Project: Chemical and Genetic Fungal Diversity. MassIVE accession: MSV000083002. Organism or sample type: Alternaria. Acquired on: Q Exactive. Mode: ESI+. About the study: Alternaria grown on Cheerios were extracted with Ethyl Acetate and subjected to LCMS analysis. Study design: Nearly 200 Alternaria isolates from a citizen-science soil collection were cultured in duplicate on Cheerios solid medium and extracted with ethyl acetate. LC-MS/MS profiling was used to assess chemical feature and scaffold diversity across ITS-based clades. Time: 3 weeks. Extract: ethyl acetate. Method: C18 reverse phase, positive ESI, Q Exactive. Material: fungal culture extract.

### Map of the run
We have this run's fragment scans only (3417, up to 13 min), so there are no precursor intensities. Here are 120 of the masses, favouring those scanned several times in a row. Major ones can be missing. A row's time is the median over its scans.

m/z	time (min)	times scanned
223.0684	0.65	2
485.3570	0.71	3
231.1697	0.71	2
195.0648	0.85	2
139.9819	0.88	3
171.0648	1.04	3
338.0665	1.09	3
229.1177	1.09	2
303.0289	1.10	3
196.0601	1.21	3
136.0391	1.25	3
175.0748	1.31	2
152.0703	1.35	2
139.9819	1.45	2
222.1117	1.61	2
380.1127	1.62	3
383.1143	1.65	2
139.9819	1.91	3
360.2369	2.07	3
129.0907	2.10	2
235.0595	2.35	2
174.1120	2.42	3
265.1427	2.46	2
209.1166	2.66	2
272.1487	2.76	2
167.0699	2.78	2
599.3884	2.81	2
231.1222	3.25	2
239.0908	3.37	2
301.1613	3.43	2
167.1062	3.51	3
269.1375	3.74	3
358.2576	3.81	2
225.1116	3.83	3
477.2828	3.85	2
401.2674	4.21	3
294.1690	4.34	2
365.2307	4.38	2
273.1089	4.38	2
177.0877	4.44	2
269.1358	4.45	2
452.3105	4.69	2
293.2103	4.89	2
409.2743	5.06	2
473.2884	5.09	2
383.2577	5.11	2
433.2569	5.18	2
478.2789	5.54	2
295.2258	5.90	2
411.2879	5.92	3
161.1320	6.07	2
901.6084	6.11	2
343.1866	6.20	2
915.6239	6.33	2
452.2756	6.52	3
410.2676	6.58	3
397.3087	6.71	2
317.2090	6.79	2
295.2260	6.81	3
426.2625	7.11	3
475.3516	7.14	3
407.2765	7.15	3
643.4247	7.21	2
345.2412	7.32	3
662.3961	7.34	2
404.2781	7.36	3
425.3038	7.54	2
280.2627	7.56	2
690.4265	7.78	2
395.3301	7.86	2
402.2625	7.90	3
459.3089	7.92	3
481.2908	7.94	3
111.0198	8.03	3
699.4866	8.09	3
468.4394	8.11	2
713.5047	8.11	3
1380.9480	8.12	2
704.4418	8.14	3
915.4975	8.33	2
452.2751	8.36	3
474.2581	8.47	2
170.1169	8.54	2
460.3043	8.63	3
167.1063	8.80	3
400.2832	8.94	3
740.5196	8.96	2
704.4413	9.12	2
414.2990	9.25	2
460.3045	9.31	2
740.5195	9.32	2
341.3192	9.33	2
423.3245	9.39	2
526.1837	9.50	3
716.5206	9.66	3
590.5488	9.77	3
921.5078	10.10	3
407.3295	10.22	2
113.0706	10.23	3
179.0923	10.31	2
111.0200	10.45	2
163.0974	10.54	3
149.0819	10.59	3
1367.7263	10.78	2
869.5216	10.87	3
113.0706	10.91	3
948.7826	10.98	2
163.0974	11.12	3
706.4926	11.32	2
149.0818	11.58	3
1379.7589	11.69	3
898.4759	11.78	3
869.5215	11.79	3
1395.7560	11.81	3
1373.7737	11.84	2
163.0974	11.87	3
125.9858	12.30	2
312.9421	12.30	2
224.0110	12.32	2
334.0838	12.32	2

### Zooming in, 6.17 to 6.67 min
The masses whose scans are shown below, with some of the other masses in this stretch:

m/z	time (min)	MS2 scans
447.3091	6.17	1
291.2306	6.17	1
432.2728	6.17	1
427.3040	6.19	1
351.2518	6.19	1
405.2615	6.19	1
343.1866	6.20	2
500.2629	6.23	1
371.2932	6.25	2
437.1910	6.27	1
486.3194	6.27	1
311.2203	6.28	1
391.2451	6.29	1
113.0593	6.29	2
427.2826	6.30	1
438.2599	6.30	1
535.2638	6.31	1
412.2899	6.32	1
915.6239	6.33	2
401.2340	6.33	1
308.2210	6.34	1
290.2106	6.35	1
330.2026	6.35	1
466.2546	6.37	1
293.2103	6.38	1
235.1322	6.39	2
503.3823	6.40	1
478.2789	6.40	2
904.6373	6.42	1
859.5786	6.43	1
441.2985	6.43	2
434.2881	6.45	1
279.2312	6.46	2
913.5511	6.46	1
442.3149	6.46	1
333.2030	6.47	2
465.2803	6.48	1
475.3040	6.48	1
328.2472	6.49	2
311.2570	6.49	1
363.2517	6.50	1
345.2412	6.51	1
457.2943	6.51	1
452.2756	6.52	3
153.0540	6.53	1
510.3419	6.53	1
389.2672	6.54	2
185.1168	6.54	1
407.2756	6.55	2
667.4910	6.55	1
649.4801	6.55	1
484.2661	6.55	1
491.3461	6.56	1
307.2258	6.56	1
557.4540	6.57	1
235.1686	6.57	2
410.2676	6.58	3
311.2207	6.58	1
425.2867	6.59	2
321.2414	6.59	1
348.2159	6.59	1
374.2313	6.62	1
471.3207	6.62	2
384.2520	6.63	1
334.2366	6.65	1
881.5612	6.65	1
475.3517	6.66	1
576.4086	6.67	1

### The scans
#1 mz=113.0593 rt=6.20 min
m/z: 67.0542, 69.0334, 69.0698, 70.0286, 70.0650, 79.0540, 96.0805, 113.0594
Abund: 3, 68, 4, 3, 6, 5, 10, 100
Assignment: Tentatively (Hydroxyethyl)methacrylate, C=C(C)C(=O)OCCO (C6H10O3, [M+H-H2O]+). (p = 0.67).
Ranked candidates for C6H10O3 [M+H-H2O]+: (Hydroxyethyl)methacrylate, C=C(C)C(=O)OCCO, p=67% | none of these, p=33%
Peak assignments: 67.0542 = C5H7+ | 69.0334 = C4H5O+ | 69.0698 = C5H9+ | 113.0594 = C6H9O2+ precursor

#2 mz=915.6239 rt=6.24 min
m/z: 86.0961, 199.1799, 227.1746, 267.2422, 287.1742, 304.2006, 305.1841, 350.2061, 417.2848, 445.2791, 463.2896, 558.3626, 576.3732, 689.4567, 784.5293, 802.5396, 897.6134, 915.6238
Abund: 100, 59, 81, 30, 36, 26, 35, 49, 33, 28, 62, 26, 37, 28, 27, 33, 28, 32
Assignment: Ion formula probably C48H83N8O9+. A better scan would help confirm this. (p = 0.74).
Peak assignments: 86.0961 = C5H12N+ | 199.1799 = C11H23N2O+ | 227.1746 = C12H23N2O2+ | 267.2422 = C16H31N2O+ | 287.1742 = C17H23N2O2+ | 304.2006 = C17H26N3O2+ | 350.2061 = C18H28N3O4+ | 576.3732 = C30H50N5O6+ | 689.4567 = C36H61N6O7+ | 784.5293 = C42H70N7O7+ | 802.5396 = C42H72N7O8+ | 897.6134 = C48H81N8O8+ | 915.6238 = C48H83N8O9+ precursor

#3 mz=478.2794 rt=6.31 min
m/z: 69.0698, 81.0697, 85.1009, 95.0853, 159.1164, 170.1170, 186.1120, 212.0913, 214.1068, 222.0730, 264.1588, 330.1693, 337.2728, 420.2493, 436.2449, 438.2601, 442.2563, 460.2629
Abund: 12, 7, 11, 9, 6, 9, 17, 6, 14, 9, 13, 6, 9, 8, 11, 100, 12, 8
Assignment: Ion formula probably C26H40NO7+. A better scan would help confirm this. (p = 0.76).
Peak assignments: 69.0698 = C5H9+ | 81.0697 = C6H9+ | 85.1009 = C6H13+ | 95.0853 = C7H11+ | 159.1164 = C12H15+ | 170.1170 = C9H16NO2+ | 186.1120 = C9H16NO3+ | 212.0913 = C10H14NO4+ | 214.1068 = C10H16NO4+ | 264.1588 = C15H22NO3+ | 330.1693 = C19H24NO4+ | 337.2728 = C21H37O3+ | 436.2449 = C24H36O7+• | 438.2601 = C24H38O7+• | 442.2563 = C26H36NO5+

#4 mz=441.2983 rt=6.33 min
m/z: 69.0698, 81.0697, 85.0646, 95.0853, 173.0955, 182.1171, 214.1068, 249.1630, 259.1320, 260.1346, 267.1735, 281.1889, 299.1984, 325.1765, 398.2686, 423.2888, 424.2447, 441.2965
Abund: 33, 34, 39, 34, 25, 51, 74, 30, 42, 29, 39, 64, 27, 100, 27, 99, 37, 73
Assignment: The ion is C28H41O4+. A better scan would help confirm this. (p = 0.96).
Peak assignments: 69.0698 = C5H9+ | 81.0697 = C6H9+ | 85.0646 = C5H9O+ | 95.0853 = C7H11+ | 173.0955 = C12H13O+ | 249.1630 = C19H21+ | 259.1320 = C16H19O3+ | 267.1735 = C19H23O+ | 281.1889 = C20H25O+ | 423.2888 = C28H39O3+ | 441.2965 = C28H41O4+ precursor

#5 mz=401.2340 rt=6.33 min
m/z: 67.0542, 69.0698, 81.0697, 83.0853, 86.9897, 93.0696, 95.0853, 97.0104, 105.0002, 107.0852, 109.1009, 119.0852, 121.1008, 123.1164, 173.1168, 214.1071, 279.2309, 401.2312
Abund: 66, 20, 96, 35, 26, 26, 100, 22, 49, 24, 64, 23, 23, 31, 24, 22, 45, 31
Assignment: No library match. No formula scored well. Small ions: 173.1168 C9H17O3+, 123.1164 C9H15+, 119.0852 C9H11+, 109.1009 C8H13+, 107.0852 C8H11+, 95.0853 C7H11+, 93.0696 C7H9+, 83.0853 C6H11+, 81.0697 C6H9+, 69.0698 C5H9+, 67.0542 C5H7+.

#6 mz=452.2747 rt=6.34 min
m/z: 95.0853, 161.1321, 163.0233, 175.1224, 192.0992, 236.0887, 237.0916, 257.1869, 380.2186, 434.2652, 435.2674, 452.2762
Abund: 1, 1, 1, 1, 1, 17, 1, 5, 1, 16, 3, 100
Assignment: [M+Na]+ of C26H39NO4; a weak lead is Antibiotic PF 1052, CCC(C)C1C(=O)C(=C(O)C2C3C(C)CC(C)CC3C=CC2C2(C)OC2C)C(=O)N1C or something close to it. (p = 0.54). Likely class: Pyrrolidines.
Peak assignments: 95.0853 = C7H11+ | 161.1321 = C12H17+ | 192.0992 = C9H15NNaO2+ | 236.0887 = C10H15NNaO4+ | 257.1869 = C16H26NaO+ | 380.2186 = C22H31NNaO3+ | 434.2652 = C26H37NNaO3+ | 452.2762 = C26H39NNaO4+ precursor

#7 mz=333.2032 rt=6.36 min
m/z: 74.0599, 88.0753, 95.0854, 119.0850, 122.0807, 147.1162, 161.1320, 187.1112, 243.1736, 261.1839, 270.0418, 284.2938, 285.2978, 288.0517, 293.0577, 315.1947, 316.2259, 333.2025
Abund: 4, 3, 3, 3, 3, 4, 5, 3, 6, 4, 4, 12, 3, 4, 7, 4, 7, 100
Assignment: Ion formula probably C18H30NaO4+. A better scan would help confirm this.

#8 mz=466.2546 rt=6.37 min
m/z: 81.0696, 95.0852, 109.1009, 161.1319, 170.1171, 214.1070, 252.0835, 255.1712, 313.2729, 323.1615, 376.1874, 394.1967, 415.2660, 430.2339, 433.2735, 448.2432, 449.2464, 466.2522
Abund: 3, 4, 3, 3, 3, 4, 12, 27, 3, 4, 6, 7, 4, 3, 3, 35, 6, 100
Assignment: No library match. Ranked ion formulas (unconfirmed): C21H41NO8P+, score 0.79; C26H37NNaO5+, score 0.21. The first would be C21H40NO8P as [M+H]+. Assuming C21H41NO8P+: peaks explained: 448.2432 C21H39NO7P+, 430.2339 C21H37NO6P+, 394.1967 C17H33NO7P+, 376.1874 C17H31NO6P+, 323.1615 C14H28O6P+, 313.2729 C19H37O3+, 255.1712 C11H28O4P+, 214.1070 C10H16NO4+, 170.1171 C9H16NO2+, 161.1319 C12H17+, 109.1009 C8H13+, 95.0852 C7H11+, 81.0696 C6H9+. Losses from the precursor: H2O to 448.2432.

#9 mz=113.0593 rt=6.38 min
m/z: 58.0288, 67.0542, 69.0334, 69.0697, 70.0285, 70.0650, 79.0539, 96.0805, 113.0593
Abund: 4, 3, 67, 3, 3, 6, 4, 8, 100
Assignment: Tentatively (Hydroxyethyl)methacrylate, C=C(C)C(=O)OCCO (C6H10O3, [M+H-H2O]+). (p = 0.67).
Ranked candidates for C6H10O3 [M+H-H2O]+: (Hydroxyethyl)methacrylate, C=C(C)C(=O)OCCO, p=67% | none of these, p=33%
Peak assignments: 67.0542 = C5H7+ | 69.0334 = C4H5O+ | 69.0697 = C5H9+ | 113.0593 = C6H9O2+ precursor

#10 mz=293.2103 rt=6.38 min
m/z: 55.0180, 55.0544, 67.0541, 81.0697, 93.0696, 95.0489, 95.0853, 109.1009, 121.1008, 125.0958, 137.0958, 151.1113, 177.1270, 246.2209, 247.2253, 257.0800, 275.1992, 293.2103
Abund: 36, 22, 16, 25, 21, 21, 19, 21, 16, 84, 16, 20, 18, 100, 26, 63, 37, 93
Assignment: The ion is C18H29O3+. (p = 0.99).
Peak assignments: 55.0180 = C3H3O+ | 55.0544 = C4H7+ | 67.0541 = C5H7+ | 81.0697 = C6H9+ | 93.0696 = C7H9+ | 95.0489 = C6H7O+ | 95.0853 = C7H11+ | 109.1009 = C8H13+ | 125.0958 = C8H13O+ | 137.0958 = C9H13O+ | 151.1113 = C10H15O+ | 177.1270 = C12H17O+ | 275.1992 = C18H27O2+ | 293.2103 = C18H29O3+ precursor

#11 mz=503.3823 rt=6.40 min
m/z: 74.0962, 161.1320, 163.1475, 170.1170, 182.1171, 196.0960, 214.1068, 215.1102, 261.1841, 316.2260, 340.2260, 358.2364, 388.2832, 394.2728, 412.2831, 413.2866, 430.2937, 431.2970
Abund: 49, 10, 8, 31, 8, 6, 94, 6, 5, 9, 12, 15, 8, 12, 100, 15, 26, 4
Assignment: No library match. Ranked ion formulas (unconfirmed): C30H51N2O4+, score 0.14. Small ions: 170.1170 C9H16NO2+, 163.1475 C12H19+, 161.1320 C12H17+, 74.0962 C4H12N+.

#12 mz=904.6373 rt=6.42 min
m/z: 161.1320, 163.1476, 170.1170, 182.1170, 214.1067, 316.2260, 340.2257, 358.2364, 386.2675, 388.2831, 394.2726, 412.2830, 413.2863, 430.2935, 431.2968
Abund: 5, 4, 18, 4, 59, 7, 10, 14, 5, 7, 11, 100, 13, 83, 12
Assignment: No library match. No formula scored well. Small ions: 170.1170 C9H16NO2+, 161.1320 C12H17+.

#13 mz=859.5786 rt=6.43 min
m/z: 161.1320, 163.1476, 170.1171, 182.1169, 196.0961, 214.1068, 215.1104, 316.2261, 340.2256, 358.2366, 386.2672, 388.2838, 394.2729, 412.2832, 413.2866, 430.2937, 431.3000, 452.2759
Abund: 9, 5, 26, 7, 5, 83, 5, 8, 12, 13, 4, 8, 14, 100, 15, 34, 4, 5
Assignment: Ion formula probably C52H79N2O8+. Another ion of the same compound would help confirm this. (p = 0.89).
Peak assignments: 161.1320 = C12H17+ | 163.1476 = C12H19+ | 170.1171 = C9H16NO2+ | 182.1169 = C10H16NO2+ | 196.0961 = C10H14NO3+ | 214.1068 = C10H16NO4+ | 316.2261 = C20H30NO2+ | 340.2256 = C22H30NO2+ | 358.2366 = C22H32NO3+ | 386.2672 = C24H36NO3+ | 388.2838 = C24H38NO3+ | 394.2729 = C26H36NO2+ | 412.2832 = C26H38NO3+ | 430.2937 = C26H40NO4+

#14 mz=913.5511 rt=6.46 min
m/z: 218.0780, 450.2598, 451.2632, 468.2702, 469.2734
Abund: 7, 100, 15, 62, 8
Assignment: Ion formula probably C52H78N2NaO10+. (p = 0.83).
Peak assignments: 218.0780 = C10H13NNaO3+ | 450.2598 = C26H37NNaO4+ | 468.2702 = C26H39NNaO5+

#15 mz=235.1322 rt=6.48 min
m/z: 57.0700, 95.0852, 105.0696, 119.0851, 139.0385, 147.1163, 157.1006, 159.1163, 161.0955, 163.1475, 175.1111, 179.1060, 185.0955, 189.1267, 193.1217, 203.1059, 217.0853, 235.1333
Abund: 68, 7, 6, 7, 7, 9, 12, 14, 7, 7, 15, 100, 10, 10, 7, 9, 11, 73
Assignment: The ion is C14H19O3+. (p = 1.00).
Peak assignments: 57.0700 = C4H9+ | 95.0852 = C7H11+ | 105.0696 = C8H9+ | 119.0851 = C9H11+ | 139.0385 = C7H7O3+ | 147.1163 = C11H15+ | 157.1006 = C12H13+ | 159.1163 = C12H15+ | 161.0955 = C11H13O+ | 163.1475 = C12H19+ | 175.1111 = C12H15O+ | 179.1060 = C11H15O2+ | 185.0955 = C13H13O+ | 189.1267 = C13H17O+ | 193.1217 = C12H17O2+ | 203.1059 = C13H15O2+ | 235.1333 = C14H19O3+ precursor

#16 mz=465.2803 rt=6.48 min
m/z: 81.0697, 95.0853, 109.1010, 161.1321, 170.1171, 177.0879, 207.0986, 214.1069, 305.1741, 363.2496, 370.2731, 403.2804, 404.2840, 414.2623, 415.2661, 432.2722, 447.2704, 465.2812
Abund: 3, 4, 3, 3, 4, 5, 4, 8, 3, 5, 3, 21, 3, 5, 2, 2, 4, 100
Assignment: Likely formula C24H42O7 ([M+Na]+, ion C24H42NaO7+). A better scan would help confirm this. (p = 0.89).
Peak assignments: 81.0697 = C6H9+ | 95.0853 = C7H11+ | 109.1010 = C8H13+ | 161.1321 = C12H17+ | 177.0879 = C9H14NaO2+ | 207.0986 = C10H16NaO3+ | 363.2496 = C20H36NaO4+ | 403.2804 = C23H40NaO4+ | 447.2704 = C24H40NaO6+ | 465.2812 = C24H42NaO7+ precursor

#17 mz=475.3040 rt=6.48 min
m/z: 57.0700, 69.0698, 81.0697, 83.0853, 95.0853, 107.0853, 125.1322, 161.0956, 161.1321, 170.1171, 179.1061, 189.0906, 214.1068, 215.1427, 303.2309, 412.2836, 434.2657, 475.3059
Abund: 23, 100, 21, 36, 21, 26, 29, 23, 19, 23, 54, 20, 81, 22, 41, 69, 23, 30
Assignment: Ion formula probably C28H43O6+. (p = 0.84).
Peak assignments: 57.0700 = C4H9+ | 69.0698 = C5H9+ | 81.0697 = C6H9+ | 83.0853 = C6H11+ | 95.0853 = C7H11+ | 107.0853 = C8H11+ | 125.1322 = C9H17+ | 161.0956 = C11H13O+ | 161.1321 = C12H17+ | 179.1061 = C11H15O2+ | 189.0906 = C12H13O2+ | 215.1427 = C15H19O+ | 303.2309 = C20H31O2+ | 434.2657 = C25H38O6+• | 475.3059 = C28H43O6+ precursor

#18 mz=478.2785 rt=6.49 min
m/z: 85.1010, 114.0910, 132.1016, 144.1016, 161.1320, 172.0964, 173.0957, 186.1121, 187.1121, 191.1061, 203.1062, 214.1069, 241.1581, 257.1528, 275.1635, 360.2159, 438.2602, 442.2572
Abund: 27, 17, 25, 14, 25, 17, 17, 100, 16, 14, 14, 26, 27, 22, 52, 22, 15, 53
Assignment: Likely formula C26H39NO7 ([M+H]+, ion C26H40NO7+). (p = 0.85).
Peak assignments: 85.1010 = C6H13+ | 114.0910 = C6H12NO+ | 132.1016 = C6H14NO2+ | 144.1016 = C7H14NO2+ | 161.1320 = C12H17+ | 172.0964 = C8H14NO3+ | 173.0957 = C12H13O+ | 186.1121 = C9H16NO3+ | 187.1121 = C13H15O+ | 191.1061 = C12H15O2+ | 203.1062 = C13H15O2+ | 214.1069 = C10H16NO4+ | 241.1581 = C17H21O+ | 257.1528 = C17H21O2+ | 275.1635 = C17H23O3+ | 360.2159 = C21H30NO4+ | 438.2602 = C24H38O7+• | 442.2572 = C26H36NO5+

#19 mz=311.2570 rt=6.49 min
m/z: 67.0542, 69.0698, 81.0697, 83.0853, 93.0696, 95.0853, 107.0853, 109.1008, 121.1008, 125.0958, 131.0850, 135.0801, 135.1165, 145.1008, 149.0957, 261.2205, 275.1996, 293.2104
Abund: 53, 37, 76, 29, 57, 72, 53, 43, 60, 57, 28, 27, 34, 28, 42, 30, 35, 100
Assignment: The ion is C19H35O3+. (p = 1.00).
Peak assignments: 67.0542 = C5H7+ | 69.0698 = C5H9+ | 81.0697 = C6H9+ | 83.0853 = C6H11+ | 93.0696 = C7H9+ | 95.0853 = C7H11+ | 107.0853 = C8H11+ | 109.1008 = C8H13+ | 125.0958 = C8H13O+ | 131.0850 = C10H11+ | 135.0801 = C9H11O+ | 135.1165 = C10H15+ | 145.1008 = C11H13+ | 149.0957 = C10H13O+ | 261.2205 = C18H29O+

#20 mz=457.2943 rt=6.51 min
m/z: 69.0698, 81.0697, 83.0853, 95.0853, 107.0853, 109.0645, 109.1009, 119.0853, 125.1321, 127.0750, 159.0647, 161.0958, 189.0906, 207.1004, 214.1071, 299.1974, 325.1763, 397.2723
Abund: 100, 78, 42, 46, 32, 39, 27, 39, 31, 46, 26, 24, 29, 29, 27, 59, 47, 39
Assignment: The ion is C28H41O5+. A better scan would help confirm this. (p = 0.94).
Peak assignments: 69.0698 = C5H9+ | 81.0697 = C6H9+ | 83.0853 = C6H11+ | 95.0853 = C7H11+ | 107.0853 = C8H11+ | 109.0645 = C7H9O+ | 109.1009 = C8H13+ | 119.0853 = C9H11+ | 125.1321 = C9H17+ | 127.0750 = C7H11O2+ | 159.0647 = C7H11O4+ | 161.0958 = C11H13O+ | 189.0906 = C12H13O2+ | 207.1004 = C12H15O3+ | 397.2723 = C26H37O3+

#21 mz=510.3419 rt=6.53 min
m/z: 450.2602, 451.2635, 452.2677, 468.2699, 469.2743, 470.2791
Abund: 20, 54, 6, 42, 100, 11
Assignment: Ion formula probably C28H48NO7+. Some main peaks are unassigned, so the spectrum may be mixed.

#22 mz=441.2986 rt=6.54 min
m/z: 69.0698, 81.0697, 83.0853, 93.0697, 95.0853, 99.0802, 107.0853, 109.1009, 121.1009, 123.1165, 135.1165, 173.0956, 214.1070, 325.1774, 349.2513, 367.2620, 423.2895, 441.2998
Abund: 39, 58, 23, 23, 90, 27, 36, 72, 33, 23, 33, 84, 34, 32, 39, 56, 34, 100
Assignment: The ion is best explained as C28H41O4+.
Peak assignments: 69.0698 = C5H9+ | 81.0697 = C6H9+ | 83.0853 = C6H11+ | 93.0697 = C7H9+ | 95.0853 = C7H11+ | 99.0802 = C6H11O+ | 107.0853 = C8H11+ | 109.1009 = C8H13+ | 123.1165 = C9H15+ | 135.1165 = C10H15+ | 173.0956 = C12H13O+ | 349.2513 = C25H33O+ | 367.2620 = C25H35O2+ | 423.2895 = C28H39O3+ | 441.2998 = C28H41O4+ precursor

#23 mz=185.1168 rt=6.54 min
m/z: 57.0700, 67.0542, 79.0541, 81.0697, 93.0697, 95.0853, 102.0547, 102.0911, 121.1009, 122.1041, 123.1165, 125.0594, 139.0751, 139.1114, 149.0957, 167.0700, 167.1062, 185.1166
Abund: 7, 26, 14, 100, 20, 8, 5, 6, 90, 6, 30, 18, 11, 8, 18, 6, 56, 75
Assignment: Likely formula C10H16O3 ([M+H]+, ion C10H17O3+). (p = 0.94).
Peak assignments: 57.0700 = C4H9+ | 67.0542 = C5H7+ | 79.0541 = C6H7+ | 81.0697 = C6H9+ | 93.0697 = C7H9+ | 95.0853 = C7H11+ | 123.1165 = C9H15+ | 125.0594 = C7H9O2+ | 139.0751 = C8H11O2+ | 139.1114 = C9H15O+ | 149.0957 = C10H13O+ | 167.1062 = C10H15O2+ | 185.1166 = C10H17O3+ precursor

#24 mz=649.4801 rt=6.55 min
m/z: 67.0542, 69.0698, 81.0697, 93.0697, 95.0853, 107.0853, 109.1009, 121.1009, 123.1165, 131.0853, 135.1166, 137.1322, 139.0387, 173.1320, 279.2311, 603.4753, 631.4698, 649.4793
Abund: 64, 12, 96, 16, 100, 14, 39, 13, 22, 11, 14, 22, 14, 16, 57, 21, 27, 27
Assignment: Ion formula probably C42H65O5+. (p = 0.63).
Peak assignments: 67.0542 = C5H7+ | 69.0698 = C5H9+ | 81.0697 = C6H9+ | 93.0697 = C7H9+ | 95.0853 = C7H11+ | 107.0853 = C8H11+ | 109.1009 = C8H13+ | 123.1165 = C9H15+ | 131.0853 = C10H11+ | 135.1166 = C10H15+ | 137.1322 = C10H17+ | 139.0387 = C7H7O3+ | 173.1320 = C13H17+ | 279.2311 = C18H31O2+ | 603.4753 = C41H63O3+ | 631.4698 = C42H63O4+ | 649.4793 = C42H65O5+ precursor

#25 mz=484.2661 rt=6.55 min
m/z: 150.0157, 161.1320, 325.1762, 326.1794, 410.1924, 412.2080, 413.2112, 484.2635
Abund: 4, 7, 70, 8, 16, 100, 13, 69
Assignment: Ion formula probably C26H39NNaO6+. Another ion of the same compound would help confirm this. (p = 0.56).
Peak assignments: 150.0157 = C5H5NNaO3+ | 161.1320 = C12H17+ | 325.1762 = C19H26NaO3+ | 410.1924 = C22H29NNaO5+ | 412.2080 = C22H31NNaO5+ | 484.2635 = C26H39NNaO6+ precursor

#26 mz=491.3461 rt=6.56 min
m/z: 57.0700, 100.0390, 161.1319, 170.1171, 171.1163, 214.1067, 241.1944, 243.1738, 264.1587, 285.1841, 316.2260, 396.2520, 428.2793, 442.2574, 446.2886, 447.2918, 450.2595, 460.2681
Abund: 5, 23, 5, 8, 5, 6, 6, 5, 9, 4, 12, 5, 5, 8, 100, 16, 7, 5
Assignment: Ion formula probably C28H47N2O5+. (p = 0.56).
Peak assignments: 57.0700 = C4H9+ | 100.0390 = C4H6NO2+ | 161.1319 = C12H17+ | 170.1171 = C9H16NO2+ | 171.1163 = C13H15+ | 214.1067 = C10H16NO4+ | 241.1944 = C18H25+ | 243.1738 = C17H23O+ | 264.1587 = C15H22NO3+ | 285.1841 = C19H25O2+ | 316.2260 = C20H30NO2+ | 396.2520 = C25H34NO3+ | 428.2793 = C26H38NO4+ | 446.2886 = C26H40NO5+

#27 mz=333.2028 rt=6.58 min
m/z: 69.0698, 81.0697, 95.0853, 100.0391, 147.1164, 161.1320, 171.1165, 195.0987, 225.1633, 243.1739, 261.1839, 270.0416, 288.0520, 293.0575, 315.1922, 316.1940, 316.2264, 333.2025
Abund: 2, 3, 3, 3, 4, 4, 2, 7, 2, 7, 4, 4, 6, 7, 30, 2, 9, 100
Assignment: Likely formula C18H30O4 ([M+Na]+, ion C18H30NaO4+). (p = 0.73).
Peak assignments: 69.0698 = C5H9+ | 81.0697 = C6H9+ | 95.0853 = C7H11+ | 147.1164 = C11H15+ | 161.1320 = C12H17+ | 171.1165 = C13H15+ | 195.0987 = C9H16NaO3+ | 225.1633 = C17H21+ | 243.1739 = C17H23O+ | 261.1839 = C17H25O2+ | 315.1922 = C18H28NaO3+ | 333.2025 = C18H30NaO4+ precursor

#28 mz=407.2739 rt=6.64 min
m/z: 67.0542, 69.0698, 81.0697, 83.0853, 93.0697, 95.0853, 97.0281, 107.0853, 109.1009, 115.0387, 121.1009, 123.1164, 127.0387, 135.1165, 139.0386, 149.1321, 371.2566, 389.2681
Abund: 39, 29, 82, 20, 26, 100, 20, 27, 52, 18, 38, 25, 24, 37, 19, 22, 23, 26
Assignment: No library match. Ranked ion formulas (unconfirmed): C19H39N2O7+, score 0.32. Small ions: 149.1321 C11H17+, 139.0386 C7H7O3+, 135.1165 C10H15+, 127.0387 C6H7O3+, 123.1164 C9H15+, 115.0387 C5H7O3+, 109.1009 C8H13+, 107.0853 C8H11+, 97.0281 C5H5O2+, 95.0853 C7H11+, 93.0697 C7H9+, 83.0853 C6H11+, 81.0697 C6H9+, 69.0698 C5H9+, 67.0542 C5H7+.

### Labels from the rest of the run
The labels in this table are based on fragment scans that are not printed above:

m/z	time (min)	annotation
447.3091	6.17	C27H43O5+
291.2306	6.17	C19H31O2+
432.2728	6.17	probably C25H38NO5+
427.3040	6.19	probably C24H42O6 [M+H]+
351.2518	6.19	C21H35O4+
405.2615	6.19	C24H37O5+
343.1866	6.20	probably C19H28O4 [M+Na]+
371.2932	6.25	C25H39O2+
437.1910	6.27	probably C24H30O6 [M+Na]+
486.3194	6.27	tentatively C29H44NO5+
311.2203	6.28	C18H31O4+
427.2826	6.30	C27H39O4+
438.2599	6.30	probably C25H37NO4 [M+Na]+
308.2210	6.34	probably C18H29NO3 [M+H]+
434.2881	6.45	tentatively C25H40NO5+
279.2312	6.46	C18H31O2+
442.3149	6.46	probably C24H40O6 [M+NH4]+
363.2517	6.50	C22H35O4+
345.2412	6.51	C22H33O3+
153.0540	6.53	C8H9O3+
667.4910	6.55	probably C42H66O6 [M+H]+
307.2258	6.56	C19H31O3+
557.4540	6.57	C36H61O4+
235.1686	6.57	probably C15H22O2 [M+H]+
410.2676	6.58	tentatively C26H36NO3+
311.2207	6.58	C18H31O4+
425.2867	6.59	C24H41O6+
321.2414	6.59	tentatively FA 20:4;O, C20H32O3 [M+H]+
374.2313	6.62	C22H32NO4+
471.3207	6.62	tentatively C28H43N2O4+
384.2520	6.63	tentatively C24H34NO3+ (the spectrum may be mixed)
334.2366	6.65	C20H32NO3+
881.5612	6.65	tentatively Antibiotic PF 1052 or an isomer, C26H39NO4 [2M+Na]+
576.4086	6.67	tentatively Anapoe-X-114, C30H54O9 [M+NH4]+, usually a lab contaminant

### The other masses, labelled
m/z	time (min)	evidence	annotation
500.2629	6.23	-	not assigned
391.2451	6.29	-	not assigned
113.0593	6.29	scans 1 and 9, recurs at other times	tentatively (Hydroxyethyl)methacrylate, C6H10O3 [M+H-H2O]+, usually a lab contaminant (perhaps background, or a peak's tail)
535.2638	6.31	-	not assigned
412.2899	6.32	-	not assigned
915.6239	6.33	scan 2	tentatively C48H83N8O9+
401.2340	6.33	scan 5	not assigned
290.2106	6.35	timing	probably [M+H-H2O]+ of the molecule that gives 308.2210 (C18H29NO3)
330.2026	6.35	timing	probably [M+Na]+ of the molecule that gives 308.2210 (C18H29NO3)
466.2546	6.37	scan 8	not assigned
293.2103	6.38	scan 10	C18H29O3+
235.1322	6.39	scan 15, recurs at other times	C14H19O3+ (perhaps background, or a peak's tail)
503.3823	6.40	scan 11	not assigned
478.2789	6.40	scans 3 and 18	probably C26H39NO7 [M+H]+
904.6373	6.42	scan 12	not assigned
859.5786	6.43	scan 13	tentatively C52H79N2O8+
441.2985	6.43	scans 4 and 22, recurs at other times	probably C28H41O4+ (perhaps background, or a peak's tail)
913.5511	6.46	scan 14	tentatively C52H78N2NaO10+
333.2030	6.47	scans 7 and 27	probably C18H30O4 [M+Na]+
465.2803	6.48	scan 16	probably C24H42O7 [M+Na]+
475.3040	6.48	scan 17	tentatively C28H43O6+
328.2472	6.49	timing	probably [M+NH4]+ of the molecule that gives 333.2030 (C18H30O4)
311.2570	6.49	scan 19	C19H35O3+
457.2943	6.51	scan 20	probably C28H41O5+
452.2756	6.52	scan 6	tentatively Antibiotic PF 1052 or an isomer, C26H39NO4 [M+Na]+
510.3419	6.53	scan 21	tentatively C28H48NO7+ (the spectrum may be mixed)
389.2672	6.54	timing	probably [M+H-2H2O]+ of the molecule that gives 442.3149 (C24H40O6)
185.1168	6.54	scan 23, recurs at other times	probably C10H16O3 [M+H]+ (perhaps background, or a peak's tail)
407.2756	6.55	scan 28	not assigned
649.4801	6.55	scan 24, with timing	probably [M+H-H2O]+ of the molecule that gives 667.4910 (C42H66O6)
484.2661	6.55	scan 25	tentatively C26H39NNaO6+
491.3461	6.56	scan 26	tentatively C28H47N2O5+
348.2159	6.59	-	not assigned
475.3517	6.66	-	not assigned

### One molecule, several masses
- At 6.34 min, 3 masses probably come from one molecule, C18H29NO3: 308.2210 [M+H]+, 330.2026 [M+Na]+ and 290.2106 [M+H-H2O]+.
- At 6.46 min, 2 masses probably come from one molecule, C24H40O6: 442.3149 [M+NH4]+ and 389.2672 [M+H-2H2O]+.
- At 6.47 min, 2 masses probably come from one molecule, C18H30O4: 333.2030 [M+Na]+ and 328.2472 [M+NH4]+.
- At 6.55 min, 2 masses probably come from one molecule, C42H66O6: 667.4910 [M+H]+ and 649.4801 [M+H-H2O]+.